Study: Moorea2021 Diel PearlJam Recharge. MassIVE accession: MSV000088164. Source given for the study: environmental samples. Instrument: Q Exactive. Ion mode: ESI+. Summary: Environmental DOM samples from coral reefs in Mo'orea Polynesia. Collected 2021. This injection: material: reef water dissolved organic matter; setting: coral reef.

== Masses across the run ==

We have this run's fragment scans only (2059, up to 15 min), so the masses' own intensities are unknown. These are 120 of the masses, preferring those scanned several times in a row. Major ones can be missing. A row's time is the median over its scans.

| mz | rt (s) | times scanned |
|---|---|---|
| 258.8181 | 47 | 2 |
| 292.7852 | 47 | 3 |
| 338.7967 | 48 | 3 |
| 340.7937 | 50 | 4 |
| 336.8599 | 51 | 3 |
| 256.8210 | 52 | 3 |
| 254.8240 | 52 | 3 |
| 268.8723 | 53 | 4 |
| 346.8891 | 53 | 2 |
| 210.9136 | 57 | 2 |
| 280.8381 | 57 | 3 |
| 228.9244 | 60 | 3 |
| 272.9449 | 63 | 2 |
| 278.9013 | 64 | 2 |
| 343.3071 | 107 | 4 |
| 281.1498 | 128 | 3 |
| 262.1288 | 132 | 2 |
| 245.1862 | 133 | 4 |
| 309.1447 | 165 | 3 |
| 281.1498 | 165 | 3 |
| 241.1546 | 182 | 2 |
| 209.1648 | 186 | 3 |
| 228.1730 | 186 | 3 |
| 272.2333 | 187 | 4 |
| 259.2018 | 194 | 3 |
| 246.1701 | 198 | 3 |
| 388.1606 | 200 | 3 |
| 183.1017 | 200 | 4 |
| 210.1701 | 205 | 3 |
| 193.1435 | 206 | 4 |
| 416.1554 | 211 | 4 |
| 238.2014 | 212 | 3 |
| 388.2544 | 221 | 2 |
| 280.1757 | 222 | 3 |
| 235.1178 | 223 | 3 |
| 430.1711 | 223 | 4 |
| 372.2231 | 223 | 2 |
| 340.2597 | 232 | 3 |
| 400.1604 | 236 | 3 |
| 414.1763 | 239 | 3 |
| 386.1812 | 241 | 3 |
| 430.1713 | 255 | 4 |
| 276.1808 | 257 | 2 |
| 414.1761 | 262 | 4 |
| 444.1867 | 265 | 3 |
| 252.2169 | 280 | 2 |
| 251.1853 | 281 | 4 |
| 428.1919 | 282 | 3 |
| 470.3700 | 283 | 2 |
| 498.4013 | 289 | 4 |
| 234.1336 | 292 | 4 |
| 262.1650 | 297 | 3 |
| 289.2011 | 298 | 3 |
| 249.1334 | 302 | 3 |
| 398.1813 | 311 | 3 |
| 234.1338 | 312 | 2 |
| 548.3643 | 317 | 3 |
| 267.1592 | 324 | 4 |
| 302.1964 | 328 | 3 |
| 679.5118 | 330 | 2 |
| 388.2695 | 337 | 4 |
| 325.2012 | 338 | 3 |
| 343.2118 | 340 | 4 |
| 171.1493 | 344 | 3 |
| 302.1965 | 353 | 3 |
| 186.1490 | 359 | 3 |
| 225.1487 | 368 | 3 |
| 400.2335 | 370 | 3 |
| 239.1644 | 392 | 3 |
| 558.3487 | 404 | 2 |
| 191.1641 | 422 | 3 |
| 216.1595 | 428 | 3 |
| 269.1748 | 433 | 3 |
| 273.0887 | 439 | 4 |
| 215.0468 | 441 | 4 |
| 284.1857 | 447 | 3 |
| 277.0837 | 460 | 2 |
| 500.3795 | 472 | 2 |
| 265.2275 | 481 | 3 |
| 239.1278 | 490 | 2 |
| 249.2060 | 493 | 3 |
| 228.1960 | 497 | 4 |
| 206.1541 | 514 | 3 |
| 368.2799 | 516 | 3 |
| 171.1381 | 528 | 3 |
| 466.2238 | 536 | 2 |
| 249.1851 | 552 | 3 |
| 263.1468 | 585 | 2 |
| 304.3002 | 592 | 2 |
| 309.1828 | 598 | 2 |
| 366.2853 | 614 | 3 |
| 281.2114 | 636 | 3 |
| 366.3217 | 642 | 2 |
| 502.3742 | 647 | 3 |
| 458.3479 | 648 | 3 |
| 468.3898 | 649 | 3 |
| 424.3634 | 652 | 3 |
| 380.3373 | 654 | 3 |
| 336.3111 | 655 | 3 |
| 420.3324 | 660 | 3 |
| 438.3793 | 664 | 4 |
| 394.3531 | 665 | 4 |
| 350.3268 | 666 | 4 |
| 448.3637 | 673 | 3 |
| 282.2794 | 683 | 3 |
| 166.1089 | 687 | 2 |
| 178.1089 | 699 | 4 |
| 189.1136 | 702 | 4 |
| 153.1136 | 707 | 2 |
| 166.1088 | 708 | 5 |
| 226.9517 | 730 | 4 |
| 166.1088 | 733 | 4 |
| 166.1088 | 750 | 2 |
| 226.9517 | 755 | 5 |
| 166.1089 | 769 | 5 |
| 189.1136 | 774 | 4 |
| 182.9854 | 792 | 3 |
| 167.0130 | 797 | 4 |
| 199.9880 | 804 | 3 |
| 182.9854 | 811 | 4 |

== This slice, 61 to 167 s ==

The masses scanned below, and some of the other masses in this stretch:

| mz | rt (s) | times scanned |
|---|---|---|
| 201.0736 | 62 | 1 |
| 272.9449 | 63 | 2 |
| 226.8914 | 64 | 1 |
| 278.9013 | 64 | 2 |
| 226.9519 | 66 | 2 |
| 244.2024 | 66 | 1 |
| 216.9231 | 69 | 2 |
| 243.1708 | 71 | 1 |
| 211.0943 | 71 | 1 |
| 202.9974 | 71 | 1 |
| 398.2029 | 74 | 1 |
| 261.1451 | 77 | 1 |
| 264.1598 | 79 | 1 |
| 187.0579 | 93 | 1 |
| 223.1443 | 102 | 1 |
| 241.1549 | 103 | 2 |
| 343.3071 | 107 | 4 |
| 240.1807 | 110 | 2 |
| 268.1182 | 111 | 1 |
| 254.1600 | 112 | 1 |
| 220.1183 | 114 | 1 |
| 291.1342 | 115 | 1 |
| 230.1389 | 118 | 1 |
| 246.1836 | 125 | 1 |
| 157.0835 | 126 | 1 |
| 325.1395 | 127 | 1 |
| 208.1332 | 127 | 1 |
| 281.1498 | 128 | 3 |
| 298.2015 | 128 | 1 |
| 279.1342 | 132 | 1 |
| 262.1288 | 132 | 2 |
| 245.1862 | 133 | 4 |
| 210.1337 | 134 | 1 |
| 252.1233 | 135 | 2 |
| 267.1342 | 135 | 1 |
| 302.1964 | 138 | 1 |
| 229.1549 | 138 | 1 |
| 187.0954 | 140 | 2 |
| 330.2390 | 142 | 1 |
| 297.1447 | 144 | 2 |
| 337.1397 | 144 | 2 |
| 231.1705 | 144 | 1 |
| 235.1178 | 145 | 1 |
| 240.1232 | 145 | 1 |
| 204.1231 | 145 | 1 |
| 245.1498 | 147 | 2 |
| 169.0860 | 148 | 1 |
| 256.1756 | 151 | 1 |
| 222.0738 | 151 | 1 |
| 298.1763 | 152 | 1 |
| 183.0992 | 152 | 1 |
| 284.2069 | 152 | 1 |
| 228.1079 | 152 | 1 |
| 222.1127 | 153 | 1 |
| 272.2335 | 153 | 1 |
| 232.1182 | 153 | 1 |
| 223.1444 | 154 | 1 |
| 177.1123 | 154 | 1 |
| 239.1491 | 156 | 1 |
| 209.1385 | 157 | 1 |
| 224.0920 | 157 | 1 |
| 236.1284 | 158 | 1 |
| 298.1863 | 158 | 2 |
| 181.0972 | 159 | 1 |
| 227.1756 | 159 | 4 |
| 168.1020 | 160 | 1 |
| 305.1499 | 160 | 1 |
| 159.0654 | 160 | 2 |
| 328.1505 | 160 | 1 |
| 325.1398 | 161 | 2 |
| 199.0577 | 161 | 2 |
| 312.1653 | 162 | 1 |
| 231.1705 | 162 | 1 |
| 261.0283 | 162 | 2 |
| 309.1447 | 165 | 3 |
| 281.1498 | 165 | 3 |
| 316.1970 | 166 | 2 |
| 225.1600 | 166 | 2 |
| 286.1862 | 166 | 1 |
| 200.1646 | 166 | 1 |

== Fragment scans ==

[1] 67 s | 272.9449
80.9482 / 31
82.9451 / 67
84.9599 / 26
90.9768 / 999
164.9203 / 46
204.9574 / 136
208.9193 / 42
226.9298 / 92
Likely inorganic or metal-containing ion. Confidence 0.80.

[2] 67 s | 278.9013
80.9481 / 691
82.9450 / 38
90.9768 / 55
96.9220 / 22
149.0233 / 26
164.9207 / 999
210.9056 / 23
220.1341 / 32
Likely inorganic or metal-containing ion. Confidence 0.80.

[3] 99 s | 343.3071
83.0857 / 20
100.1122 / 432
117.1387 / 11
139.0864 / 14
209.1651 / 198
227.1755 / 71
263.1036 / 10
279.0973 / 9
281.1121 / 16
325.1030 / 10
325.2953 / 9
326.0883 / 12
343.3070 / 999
[M+H]+ of C18H38N4O2; best candidate, uncertain: N,N'-bis(6-aminohexyl)hexanediamide, NCCCCCCNC(=O)CCCCC(=O)NCCCCCCN. Confidence 0.58.
Peak formulas, by exact mass:
m/z 83.0857 C6H11+
m/z 100.1122 C6H14N+
m/z 227.1755 C12H23N2O2+
m/z 343.3070 C18H39N4O2+ precursor
Ranked candidates for C18H38N4O2 [M+H]+:
N,N'-bis(6-aminohexyl)hexanediamide, NCCCCCCNC(=O)CCCCC(=O)NCCCCCCN, p=0.58
none of these, p=0.42

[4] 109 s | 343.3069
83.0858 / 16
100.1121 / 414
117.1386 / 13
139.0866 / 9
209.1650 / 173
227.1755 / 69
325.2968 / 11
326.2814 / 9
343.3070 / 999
[M+H]+ of C18H38N4O2; best candidate, uncertain: N,N'-bis(6-aminohexyl)hexanediamide, NCCCCCCNC(=O)CCCCC(=O)NCCCCCCN. Confidence 0.58.
Peak formulas, by exact mass:
m/z 100.1121 C6H14N+
m/z 227.1755 C12H23N2O2+
m/z 343.3070 C18H39N4O2+ precursor
Ranked candidates for C18H38N4O2 [M+H]+:
N,N'-bis(6-aminohexyl)hexanediamide, NCCCCCCNC(=O)CCCCC(=O)NCCCCCCN, p=0.58
none of these, p=0.42

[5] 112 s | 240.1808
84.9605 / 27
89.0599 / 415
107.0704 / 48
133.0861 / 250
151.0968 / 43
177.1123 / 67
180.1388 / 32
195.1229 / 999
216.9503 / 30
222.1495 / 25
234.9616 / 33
Likely 3,6,9,12-Tetraoxatetradecan-1-ol, CCOCCOCCOCCOCCO (C10H22O5, [M+NH4]+). Confidence 0.72.
Peak formulas, by exact mass:
m/z 89.0599 C4H9O2+
m/z 107.0704 C4H11O3+
m/z 151.0968 C6H15O4+ loss of C4H11NO
m/z 177.1123 C8H17O4+
m/z 195.1229 C8H19O5+ loss of C2H7N
Ranked candidates for C10H22O5 [M+NH4]+:
3,6,9,12-Tetraoxatetradecan-1-ol, CCOCCOCCOCCOCCO, p=0.72
none of these, p=0.28

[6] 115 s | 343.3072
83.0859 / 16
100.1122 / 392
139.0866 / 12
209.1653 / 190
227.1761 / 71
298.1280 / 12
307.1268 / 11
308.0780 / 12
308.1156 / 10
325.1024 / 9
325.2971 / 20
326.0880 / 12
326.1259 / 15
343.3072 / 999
Tentative formulas, best first: C18H39N4O2+, score 0.84. Top candidate: [M+H]+ of C18H38N4O2. Assuming C18H39N4O2+: assigned product ions: 325.2971 C18H37N4O+, 227.1761 C12H23N2O2+, 100.1122 C6H14N+. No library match.

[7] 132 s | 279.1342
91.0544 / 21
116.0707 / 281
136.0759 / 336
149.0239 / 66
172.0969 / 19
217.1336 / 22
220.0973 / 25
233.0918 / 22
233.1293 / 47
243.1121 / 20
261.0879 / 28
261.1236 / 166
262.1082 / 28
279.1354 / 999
Tentatively tyrosyl-proline, NC(Cc1ccc(O)cc1)C(=O)N1CCCC1C(=O)O or a related isomer (C14H18N2O4, [M+H]+). Confidence 0.61. Class: Carboxylic acids and derivatives.
Peak formulas, by exact mass:
m/z 91.0544 C7H7+
m/z 116.0707 C5H10NO2+
m/z 136.0759 C8H10NO+
m/z 149.0239 C8H5O3+
m/z 172.0969 C8H14NO3+
m/z 217.1336 C13H17N2O+ loss of CH2O3
m/z 220.0973 C12H14NO3+ loss of C2H5NO
m/z 233.0918 C12H13N2O3+ loss of C2H6O
m/z 233.1293 C13H17N2O2+ loss of CH2O2
m/z 243.1121 C14H15N2O2+ loss of 2 H2O
m/z 261.1236 C14H17N2O3+ loss of H2O
m/z 262.1082 C14H16NO4+ loss of NH3
m/z 279.1354 C14H19N2O4+ precursor
Ranked candidates for C14H18N2O4 [M+H]+:
tyrosyl-proline, NC(Cc1ccc(O)cc1)C(=O)N1CCCC1C(=O)O, p=0.22
none of these, p=0.78

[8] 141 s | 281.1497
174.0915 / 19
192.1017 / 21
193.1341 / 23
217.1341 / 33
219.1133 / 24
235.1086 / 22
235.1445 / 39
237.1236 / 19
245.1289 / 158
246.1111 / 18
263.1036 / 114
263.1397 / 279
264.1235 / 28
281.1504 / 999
The ion is C14H21N2O4+. This scan alone may not settle the call. Confidence 0.93.
Peak formulas, by exact mass:
m/z 174.0915 C11H12NO+
m/z 192.1017 C11H14NO2+ loss of C3H7NO2
m/z 193.1341 C11H17N2O+ loss of C3H4O3
m/z 217.1341 C13H17N2O+ loss of CH2O2 + H2O
m/z 219.1133 C12H15N2O2+ loss of C2H6O2
m/z 235.1086 C12H15N2O3+ loss of C2H6O
m/z 235.1445 C13H19N2O2+ loss of CH2O2
m/z 237.1236 C12H17N2O3+ loss of C2H4O
m/z 245.1289 C14H17N2O2+ loss of 2 H2O
m/z 263.1397 C14H19N2O3+ loss of H2O
m/z 264.1235 C14H18NO4+ loss of NH3
m/z 281.1504 C14H21N2O4+ precursor

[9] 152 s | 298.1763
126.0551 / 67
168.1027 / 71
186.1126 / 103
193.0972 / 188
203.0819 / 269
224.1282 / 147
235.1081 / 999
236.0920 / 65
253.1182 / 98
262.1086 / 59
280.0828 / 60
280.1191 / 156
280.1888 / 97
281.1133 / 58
Best ion formula, uncertain: C14H24N3O4+. Confidence 0.84.
Peak formulas, by exact mass:
m/z 126.0551 C6H8NO2+
m/z 168.1027 C9H14NO2+
m/z 186.1126 C9H16NO3+
m/z 193.0972 C10H13N2O2+
m/z 203.0819 C11H11N2O2+
m/z 224.1282 C12H18NO3+ loss of C2H6N2O
m/z 235.1081 C12H15N2O3+
m/z 253.1182 C12H17N2O4+ loss of C2H7N

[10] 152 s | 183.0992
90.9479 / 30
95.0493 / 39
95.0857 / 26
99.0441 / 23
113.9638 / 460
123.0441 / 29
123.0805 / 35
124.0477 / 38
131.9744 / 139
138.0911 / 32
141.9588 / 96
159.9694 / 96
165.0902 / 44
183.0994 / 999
Best ion formula, uncertain: C6H11N6O+. This spectrum alone may not be enough to confirm it.

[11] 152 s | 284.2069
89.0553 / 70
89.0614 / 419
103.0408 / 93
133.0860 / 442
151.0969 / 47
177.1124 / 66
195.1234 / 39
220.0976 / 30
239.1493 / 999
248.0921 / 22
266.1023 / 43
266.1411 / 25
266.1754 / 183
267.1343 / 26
Ion C12H30NO6+, likely [M+NH4]+ of C12H26O6; structure open. Confidence 0.89.
Peak formulas, by exact mass:
m/z 133.0860 C6H13O3+
m/z 151.0969 C6H15O4+
m/z 239.1493 C10H23O6+ loss of C2H7N
Ranked candidates for C12H26O6 [M+NH4]+:
3,6,9,12,15-Pentaoxaheptadecan-1-ol, CCOCCOCCOCCOCCOCCO, p=0.41
none of these, p=0.59

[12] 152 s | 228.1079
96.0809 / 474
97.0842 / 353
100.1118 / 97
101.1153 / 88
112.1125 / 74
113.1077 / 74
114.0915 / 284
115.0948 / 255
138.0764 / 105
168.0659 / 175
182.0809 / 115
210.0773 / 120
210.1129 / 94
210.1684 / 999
Best ion formula, uncertain: C7H18NO7+. Another ion of the same compound would help confirm this.

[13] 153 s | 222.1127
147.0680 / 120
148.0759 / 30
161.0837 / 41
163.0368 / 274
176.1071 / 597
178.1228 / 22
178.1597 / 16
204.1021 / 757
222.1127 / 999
Ion C12H16NO3+, likely [M+H]+ of C12H15NO3; structure open. Confidence 0.80.
Peak formulas, by exact mass:
m/z 147.0680 C9H9NO+•
m/z 176.1071 C11H14NO+ loss of CH2O2
m/z 204.1021 C12H14NO2+ loss of H2O
m/z 222.1127 C12H16NO3+ precursor

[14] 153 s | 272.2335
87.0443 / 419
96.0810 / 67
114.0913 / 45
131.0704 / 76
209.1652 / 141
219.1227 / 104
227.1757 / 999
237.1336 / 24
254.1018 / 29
Best ion formula, uncertain: C14H30N3O2+. This scan alone may not settle the call. Confidence 0.89.
Peak formulas, by exact mass:
m/z 87.0443 C4H7O2+
m/z 96.0810 C6H10N+
m/z 114.0913 C6H12NO+
m/z 209.1652 C12H21N2O+
m/z 227.1757 C12H23N2O2+ loss of C2H7N

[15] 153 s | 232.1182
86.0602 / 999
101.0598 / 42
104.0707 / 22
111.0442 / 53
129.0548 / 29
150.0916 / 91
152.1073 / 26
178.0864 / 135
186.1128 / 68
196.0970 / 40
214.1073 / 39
Ion C10H18NO5+, likely [M+H]+ of C10H17NO5; structure open. Confidence 0.99. Class: Carboxylic acids and derivatives.
Peak formulas, by exact mass:
m/z 86.0602 C4H8NO+
m/z 101.0598 C5H9O2+
m/z 111.0442 C6H7O2+
m/z 150.0916 C9H12NO+
m/z 178.0864 C10H12NO2+ loss of 3 H2O
m/z 186.1128 C9H16NO3+ loss of CH2O2
Ranked candidates for C10H17NO5 [M+H]+:
6-(3-carboxypropylamino)-6-oxohexanoic acid, O=C(O)CCCCC(=O)NCCCC(=O)O (in silico), p=0.15
none of these, p=0.85

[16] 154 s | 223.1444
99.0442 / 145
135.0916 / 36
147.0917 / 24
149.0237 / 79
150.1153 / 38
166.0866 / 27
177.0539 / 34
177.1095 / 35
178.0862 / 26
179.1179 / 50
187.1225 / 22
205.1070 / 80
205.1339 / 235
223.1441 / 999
The ion is C12H19N2O2+. Confidence 0.99.
Peak formulas, by exact mass:
m/z 99.0442 C5H7O2+
m/z 135.0916 C8H11N2+ loss of C4H8O2
m/z 147.0917 C9H11N2+ loss of C3H8O2
m/z 150.1153 C9H14N2+•
m/z 166.0866 C9H12NO2+ loss of C3H7N
m/z 178.0862 C10H12NO2+ loss of C2H7N
m/z 179.1179 C10H15N2O+ loss of C2H4O
m/z 187.1225 C12H15N2+ loss of 2 H2O
m/z 205.1339 C12H17N2O+ loss of H2O
m/z 223.1441 C12H19N2O2+ precursor

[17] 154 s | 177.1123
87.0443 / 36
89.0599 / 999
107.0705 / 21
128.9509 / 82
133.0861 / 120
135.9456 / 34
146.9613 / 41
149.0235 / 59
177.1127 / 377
The ion is C8H17O4+. Confidence 0.98.
Peak formulas, by exact mass:
m/z 89.0599 C4H9O2+ loss of C4H8O2
m/z 133.0861 C6H13O3+ loss of C2H4O
m/z 177.1127 C8H17O4+ precursor

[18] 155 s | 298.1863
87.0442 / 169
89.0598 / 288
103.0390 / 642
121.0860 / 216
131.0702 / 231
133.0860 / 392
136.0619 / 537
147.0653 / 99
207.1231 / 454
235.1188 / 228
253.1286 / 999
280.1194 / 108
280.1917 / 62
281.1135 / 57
Best ion formula, uncertain: C12H28NO7+. Confidence 0.76.
Peak formulas, by exact mass:
m/z 87.0442 C4H7O2+
m/z 89.0598 C4H9O2+
m/z 103.0390 C4H7O3+
m/z 121.0860 C5H13O3+
m/z 131.0702 C6H11O3+
m/z 133.0860 C6H13O3+
m/z 147.0653 C6H11O4+
m/z 207.1231 C9H19O5+ loss of C3H9NO2
m/z 235.1188 C10H19O6+
m/z 253.1286 C10H21O7+ loss of C2H7N

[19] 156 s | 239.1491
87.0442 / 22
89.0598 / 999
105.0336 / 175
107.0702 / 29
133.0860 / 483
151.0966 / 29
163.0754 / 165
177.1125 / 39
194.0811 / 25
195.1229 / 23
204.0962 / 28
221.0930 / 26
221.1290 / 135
[M+H]+ of C10H22O6; best candidate, uncertain: pentaethylene glycol, OCCOCCOCCOCCOCCO. Confidence 0.68. Class: Organooxygen compounds.
Peak formulas, by exact mass:
m/z 89.0598 C4H9O2+
m/z 105.0336 C7H5O+
m/z 133.0860 C6H13O3+
Ranked candidates for C10H22O6 [M+H]+:
pentaethylene glycol, OCCOCCOCCOCCOCCO, p=0.68
none of these, p=0.32

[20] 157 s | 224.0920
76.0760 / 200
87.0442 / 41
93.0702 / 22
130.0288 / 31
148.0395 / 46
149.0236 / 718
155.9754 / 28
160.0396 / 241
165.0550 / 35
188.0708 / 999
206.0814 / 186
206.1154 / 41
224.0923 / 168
Ion C11H14NO4+, likely [M+H]+ of C11H13NO4; structure open. Confidence 1.00. Class: Benzene and substituted derivatives.
Peak formulas, by exact mass:
m/z 76.0760 C3H10NO+
m/z 87.0442 C4H7O2+
m/z 148.0395 C8H6NO2+ loss of C3H8O2
m/z 149.0236 C8H5O3+ loss of C3H9NO
m/z 160.0396 C9H6NO2+
m/z 188.0708 C11H10NO2+ loss of 2 H2O
m/z 206.0814 C11H12NO3+ loss of H2O
m/z 224.0923 C11H14NO4+ precursor
Ranked candidates for C11H13NO4 [M+H]+:
2-(2-hydroxypropylcarbamoyl)benzoic acid, CC(O)CNC(=O)c1ccccc1C(=O)O, p=0.13
none of these, p=0.87

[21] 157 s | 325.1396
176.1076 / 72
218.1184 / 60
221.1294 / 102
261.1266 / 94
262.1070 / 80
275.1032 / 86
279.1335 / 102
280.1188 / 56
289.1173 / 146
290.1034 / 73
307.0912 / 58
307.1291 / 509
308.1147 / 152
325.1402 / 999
The ion is C15H21N2O6+. Confidence 0.99.
Peak formulas, by exact mass:
m/z 176.1076 C11H14NO+
m/z 218.1184 C13H16NO2+
m/z 221.1294 C12H17N2O2+
m/z 262.1070 C14H16NO4+ loss of CH5NO2
m/z 275.1032 C14H15N2O4+
m/z 279.1335 C14H19N2O4+ loss of CH2O2
m/z 280.1188 C14H18NO5+ loss of CH3NO
m/z 290.1034 C15H16NO5+ loss of H2O + NH3
m/z 307.1291 C15H19N2O5+ loss of H2O
m/z 325.1402 C15H21N2O6+ precursor

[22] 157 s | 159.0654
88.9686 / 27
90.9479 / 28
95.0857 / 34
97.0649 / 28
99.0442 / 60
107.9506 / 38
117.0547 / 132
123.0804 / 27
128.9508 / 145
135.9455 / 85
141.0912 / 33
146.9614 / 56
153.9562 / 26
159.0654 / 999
Ion C7H11O4+, likely [M+H]+ of C7H10O4; structure open.

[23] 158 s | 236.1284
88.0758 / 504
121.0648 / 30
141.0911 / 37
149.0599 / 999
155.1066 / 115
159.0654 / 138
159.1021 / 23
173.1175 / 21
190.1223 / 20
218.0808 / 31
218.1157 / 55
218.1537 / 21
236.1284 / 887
Ion C13H18NO3+, likely [M+H]+ of C13H17NO3; structure open. Confidence 0.97.
Peak formulas, by exact mass:
m/z 88.0758 C4H10NO+
m/z 149.0599 C9H9O2+ loss of C4H9NO
m/z 155.1066 C9H15O2+ loss of C4H3NO
m/z 236.1284 C13H18NO3+ precursor

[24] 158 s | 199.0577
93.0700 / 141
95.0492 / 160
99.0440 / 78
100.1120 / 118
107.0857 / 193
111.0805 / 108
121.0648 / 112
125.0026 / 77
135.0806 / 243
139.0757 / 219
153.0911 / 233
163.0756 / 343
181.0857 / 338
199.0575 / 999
Best ion formula, uncertain: C7H12NaO5+. Another ion of the same compound would help confirm this.

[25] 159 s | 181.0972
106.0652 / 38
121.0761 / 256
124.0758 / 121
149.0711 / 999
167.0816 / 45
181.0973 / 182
The ion is C9H13N2O2+. Confidence 1.00.
Peak formulas, by exact mass:
m/z 121.0761 C7H9N2+ loss of C2H4O2
m/z 124.0758 C7H10NO+ loss of C2H3NO
m/z 149.0711 C8H9N2O+ loss of CH4O
m/z 167.0816 C8H11N2O2+ loss of CH2
m/z 181.0973 C9H13N2O2+ precursor

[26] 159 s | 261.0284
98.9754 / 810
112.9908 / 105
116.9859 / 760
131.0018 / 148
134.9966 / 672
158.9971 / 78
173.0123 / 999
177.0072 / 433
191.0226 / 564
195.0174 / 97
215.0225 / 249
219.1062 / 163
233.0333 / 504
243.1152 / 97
Probably not a sample metabolite as such: calcium adduct ion, CaC8H13O7+. Confidence 0.82.

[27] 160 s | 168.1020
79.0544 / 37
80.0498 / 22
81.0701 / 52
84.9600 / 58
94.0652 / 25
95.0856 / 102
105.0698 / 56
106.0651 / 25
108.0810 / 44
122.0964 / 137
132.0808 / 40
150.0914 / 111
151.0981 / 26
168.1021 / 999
Ion C9H14NO2+, likely [M+H]+ of C9H13NO2; structure open. Confidence 0.83.
Peak formulas, by exact mass:
m/z 79.0544 C6H7+ loss of C3H7NO2
m/z 80.0498 C5H6N+ loss of C4H8O2
m/z 81.0701 C6H9+ loss of C3H5NO2
m/z 94.0652 C6H8N+ loss of C3H6O2
m/z 95.0856 C7H11+ loss of C2H3NO2
m/z 105.0698 C8H9+ loss of CH5NO2
m/z 106.0651 C7H8N+ loss of C2H6O2
m/z 108.0810 C7H10N+ loss of C2H4O2
m/z 122.0964 C8H12N+ loss of CH2O2
m/z 132.0808 C9H10N+ loss of 2 H2O
m/z 150.0914 C9H12NO+ loss of H2O
m/z 168.1021 C9H14NO2+ precursor

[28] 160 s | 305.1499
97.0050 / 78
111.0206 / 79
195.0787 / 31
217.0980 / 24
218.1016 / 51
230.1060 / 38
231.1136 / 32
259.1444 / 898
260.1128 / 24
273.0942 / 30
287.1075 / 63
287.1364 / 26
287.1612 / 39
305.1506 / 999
Best ion formula, uncertain: C16H21N2O4+. This scan alone may not settle the call. Confidence 0.88.
Peak formulas, by exact mass:
m/z 259.1444 C15H19N2O2+ loss of CH2O2
m/z 305.1506 C16H21N2O4+ precursor

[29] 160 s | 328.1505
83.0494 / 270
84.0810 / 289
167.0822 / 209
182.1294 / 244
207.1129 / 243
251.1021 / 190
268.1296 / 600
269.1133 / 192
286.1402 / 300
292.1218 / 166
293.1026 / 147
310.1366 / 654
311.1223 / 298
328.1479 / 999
Precursor loses C2H2O to 286.1402, C2H4O2 to 268.1296. Small ions: 167.0822 C8H11N2O2+, 84.0810 C5H10N+, 83.0494 C5H7O+. Often a marker: 84.0810 (lysine or pipecolate immonium); isomers are possible. No confident formula. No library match.

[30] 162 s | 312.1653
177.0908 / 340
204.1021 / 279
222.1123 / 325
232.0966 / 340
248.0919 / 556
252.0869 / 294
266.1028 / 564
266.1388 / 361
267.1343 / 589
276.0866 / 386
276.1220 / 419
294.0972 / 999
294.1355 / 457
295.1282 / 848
Best ion formula, uncertain: C12H26NO8+. This scan alone may not settle the call.

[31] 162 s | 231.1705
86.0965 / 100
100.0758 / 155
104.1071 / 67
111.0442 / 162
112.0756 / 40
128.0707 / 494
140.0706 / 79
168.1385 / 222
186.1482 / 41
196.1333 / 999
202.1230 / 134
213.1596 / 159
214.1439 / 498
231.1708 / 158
The ion is C11H23N2O3+. Confidence 1.00. Class: Fatty Acyls.
Peak formulas, by exact mass:
m/z 86.0965 C5H12N+
m/z 100.0758 C5H10NO+
m/z 104.1071 C5H14NO+
m/z 111.0442 C6H7O2+
m/z 112.0756 C6H10NO+
m/z 128.0707 C6H10NO2+
m/z 168.1385 C10H18NO+ loss of CH5NO2
m/z 186.1482 C10H20NO2+ loss of CH3NO
m/z 196.1333 C11H18NO2+ loss of H2O + NH3
m/z 213.1596 C11H21N2O2+ loss of H2O
m/z 214.1439 C11H20NO3+ loss of NH3
m/z 231.1708 C11H23N2O3+ precursor
Ranked candidates for C11H22N2O3 [M+H]+:
NC(=O)CCCCC(=O)NCCCCCO (in silico), p=0.14
none of these, p=0.86

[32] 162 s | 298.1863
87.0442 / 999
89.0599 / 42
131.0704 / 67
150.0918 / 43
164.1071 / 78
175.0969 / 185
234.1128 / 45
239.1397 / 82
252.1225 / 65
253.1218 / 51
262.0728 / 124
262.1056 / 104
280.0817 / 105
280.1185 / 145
Ion C12H28NO7+, likely [M+NH4]+ of C12H24O7; structure open. Confidence 0.94.
Peak formulas, by exact mass:
m/z 87.0442 C4H7O2+
m/z 89.0599 C4H9O2+
m/z 131.0704 C6H11O3+
m/z 150.0918 C9H12NO+
m/z 164.1071 C10H14NO+

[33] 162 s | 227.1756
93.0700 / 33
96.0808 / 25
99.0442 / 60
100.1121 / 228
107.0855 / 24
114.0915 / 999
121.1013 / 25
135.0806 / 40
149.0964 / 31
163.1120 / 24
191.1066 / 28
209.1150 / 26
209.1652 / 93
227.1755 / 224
The ion is C12H23N2O2+. Confidence 0.99.
Peak formulas, by exact mass:
m/z 99.0442 C5H7O2+
m/z 100.1121 C6H14N+
m/z 114.0915 C6H12NO+
m/z 209.1652 C12H21N2O+ loss of H2O
m/z 227.1755 C12H23N2O2+ precursor

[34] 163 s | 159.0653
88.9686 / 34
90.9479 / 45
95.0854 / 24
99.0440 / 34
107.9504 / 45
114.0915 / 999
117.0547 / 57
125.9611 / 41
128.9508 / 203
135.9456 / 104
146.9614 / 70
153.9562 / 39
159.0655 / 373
The ion is C7H11O4+. This scan alone may not settle the call. Some main peaks are unassigned, so the spectrum may be mixed.

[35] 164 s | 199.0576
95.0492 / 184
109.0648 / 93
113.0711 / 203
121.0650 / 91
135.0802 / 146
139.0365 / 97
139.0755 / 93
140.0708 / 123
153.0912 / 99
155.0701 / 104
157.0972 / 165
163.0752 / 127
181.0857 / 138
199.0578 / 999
The ion is C7H12NaO5+. Another ion of the same compound would help confirm this.

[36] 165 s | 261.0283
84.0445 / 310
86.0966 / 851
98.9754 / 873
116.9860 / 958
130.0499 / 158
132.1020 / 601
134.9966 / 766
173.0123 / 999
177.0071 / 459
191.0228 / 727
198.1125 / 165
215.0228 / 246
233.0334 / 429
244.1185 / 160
Probably not a sample metabolite as such: calcium adduct ion, CaC8H13O7+. Confidence 0.82.

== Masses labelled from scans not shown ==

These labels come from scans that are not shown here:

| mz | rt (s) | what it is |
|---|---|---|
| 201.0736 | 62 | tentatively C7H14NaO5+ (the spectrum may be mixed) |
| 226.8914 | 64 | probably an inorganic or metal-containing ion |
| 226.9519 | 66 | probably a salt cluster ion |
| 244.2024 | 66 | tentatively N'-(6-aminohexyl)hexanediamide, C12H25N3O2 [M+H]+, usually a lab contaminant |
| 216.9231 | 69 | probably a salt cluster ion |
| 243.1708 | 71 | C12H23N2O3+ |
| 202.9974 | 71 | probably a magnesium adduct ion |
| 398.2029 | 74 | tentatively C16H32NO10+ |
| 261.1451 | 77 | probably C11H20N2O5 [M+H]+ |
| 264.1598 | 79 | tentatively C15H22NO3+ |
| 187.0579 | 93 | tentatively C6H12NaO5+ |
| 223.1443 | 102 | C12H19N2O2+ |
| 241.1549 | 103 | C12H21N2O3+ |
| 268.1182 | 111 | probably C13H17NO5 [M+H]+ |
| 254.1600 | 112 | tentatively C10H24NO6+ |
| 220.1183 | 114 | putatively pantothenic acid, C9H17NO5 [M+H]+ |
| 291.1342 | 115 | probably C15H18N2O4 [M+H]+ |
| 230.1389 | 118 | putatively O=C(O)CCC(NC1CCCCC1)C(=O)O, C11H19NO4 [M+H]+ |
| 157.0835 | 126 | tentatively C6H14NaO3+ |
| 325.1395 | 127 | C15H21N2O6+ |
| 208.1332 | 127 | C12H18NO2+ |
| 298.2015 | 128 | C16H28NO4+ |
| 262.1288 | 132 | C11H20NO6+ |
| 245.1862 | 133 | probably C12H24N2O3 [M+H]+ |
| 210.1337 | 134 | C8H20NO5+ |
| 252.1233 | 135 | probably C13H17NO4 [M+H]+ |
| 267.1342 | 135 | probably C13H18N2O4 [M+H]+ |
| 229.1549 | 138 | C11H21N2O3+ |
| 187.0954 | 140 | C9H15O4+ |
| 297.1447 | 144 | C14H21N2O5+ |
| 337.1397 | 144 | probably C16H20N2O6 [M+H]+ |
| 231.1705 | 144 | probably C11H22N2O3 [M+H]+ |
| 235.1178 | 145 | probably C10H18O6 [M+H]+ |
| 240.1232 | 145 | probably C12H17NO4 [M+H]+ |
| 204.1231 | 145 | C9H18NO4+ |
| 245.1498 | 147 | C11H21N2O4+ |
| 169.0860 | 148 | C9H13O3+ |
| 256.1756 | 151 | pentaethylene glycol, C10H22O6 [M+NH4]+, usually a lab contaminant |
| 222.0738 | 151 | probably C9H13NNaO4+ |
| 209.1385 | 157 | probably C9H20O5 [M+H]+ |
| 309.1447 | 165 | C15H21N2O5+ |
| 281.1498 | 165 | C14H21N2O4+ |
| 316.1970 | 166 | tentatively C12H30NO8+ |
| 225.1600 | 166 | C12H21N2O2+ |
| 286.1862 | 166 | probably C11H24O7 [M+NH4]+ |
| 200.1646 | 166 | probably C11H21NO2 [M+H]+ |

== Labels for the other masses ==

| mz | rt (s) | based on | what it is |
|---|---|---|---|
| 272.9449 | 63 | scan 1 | probably an inorganic or metal-containing ion |
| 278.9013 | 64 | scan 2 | probably an inorganic or metal-containing ion |
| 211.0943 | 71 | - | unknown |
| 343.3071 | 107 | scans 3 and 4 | tentatively N,N'-bis(6-aminohexyl)hexanediamide, C18H38N4O2 [M+H]+, usually a lab contaminant |
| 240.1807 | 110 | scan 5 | likely 3,6,9,12-Tetraoxatetradecan-1-ol, C10H22O5 [M+NH4]+, usually a lab contaminant |
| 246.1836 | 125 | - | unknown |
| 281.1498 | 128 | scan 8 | probably C14H21N2O4+ |
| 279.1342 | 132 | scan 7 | tentatively tyrosyl-proline or an isomer, C14H18N2O4 [M+H]+ |
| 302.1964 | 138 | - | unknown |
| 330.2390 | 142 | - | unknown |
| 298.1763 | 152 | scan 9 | tentatively C14H24N3O4+ |
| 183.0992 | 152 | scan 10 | tentatively C6H11N6O+ |
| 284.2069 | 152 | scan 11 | probably C12H26O6 [M+NH4]+ |
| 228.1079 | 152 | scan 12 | tentatively C7H18NO7+ |
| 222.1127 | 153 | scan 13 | probably C12H15NO3 [M+H]+ |
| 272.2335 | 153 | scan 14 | tentatively C14H30N3O2+ |
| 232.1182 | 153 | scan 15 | probably C10H17NO5 [M+H]+ |
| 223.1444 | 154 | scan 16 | C12H19N2O2+ |
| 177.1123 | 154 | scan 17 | C8H17O4+ |
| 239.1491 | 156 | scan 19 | tentatively pentaethylene glycol, C10H22O6 [M+H]+, usually a lab contaminant |
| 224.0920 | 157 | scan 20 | probably C11H13NO4 [M+H]+ |
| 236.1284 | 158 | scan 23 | probably C13H17NO3 [M+H]+ |
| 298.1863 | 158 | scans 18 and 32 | probably C12H24O7 [M+NH4]+ |
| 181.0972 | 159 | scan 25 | C9H13N2O2+ |
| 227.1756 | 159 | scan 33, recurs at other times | C12H23N2O2+ (perhaps background, or a peak's tail) |
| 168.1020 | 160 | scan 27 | probably C9H13NO2 [M+H]+ |
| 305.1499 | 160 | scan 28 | tentatively C16H21N2O4+ |
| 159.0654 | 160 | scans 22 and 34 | probably C7H10O4 [M+H]+ |
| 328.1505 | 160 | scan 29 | unknown |
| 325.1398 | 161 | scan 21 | C15H21N2O6+ |
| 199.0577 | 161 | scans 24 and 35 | tentatively C7H12NaO5+ |
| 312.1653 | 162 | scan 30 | tentatively C12H26NO8+ |
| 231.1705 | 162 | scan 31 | C11H23N2O3+ |
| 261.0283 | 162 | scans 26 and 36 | probably a calcium adduct ion |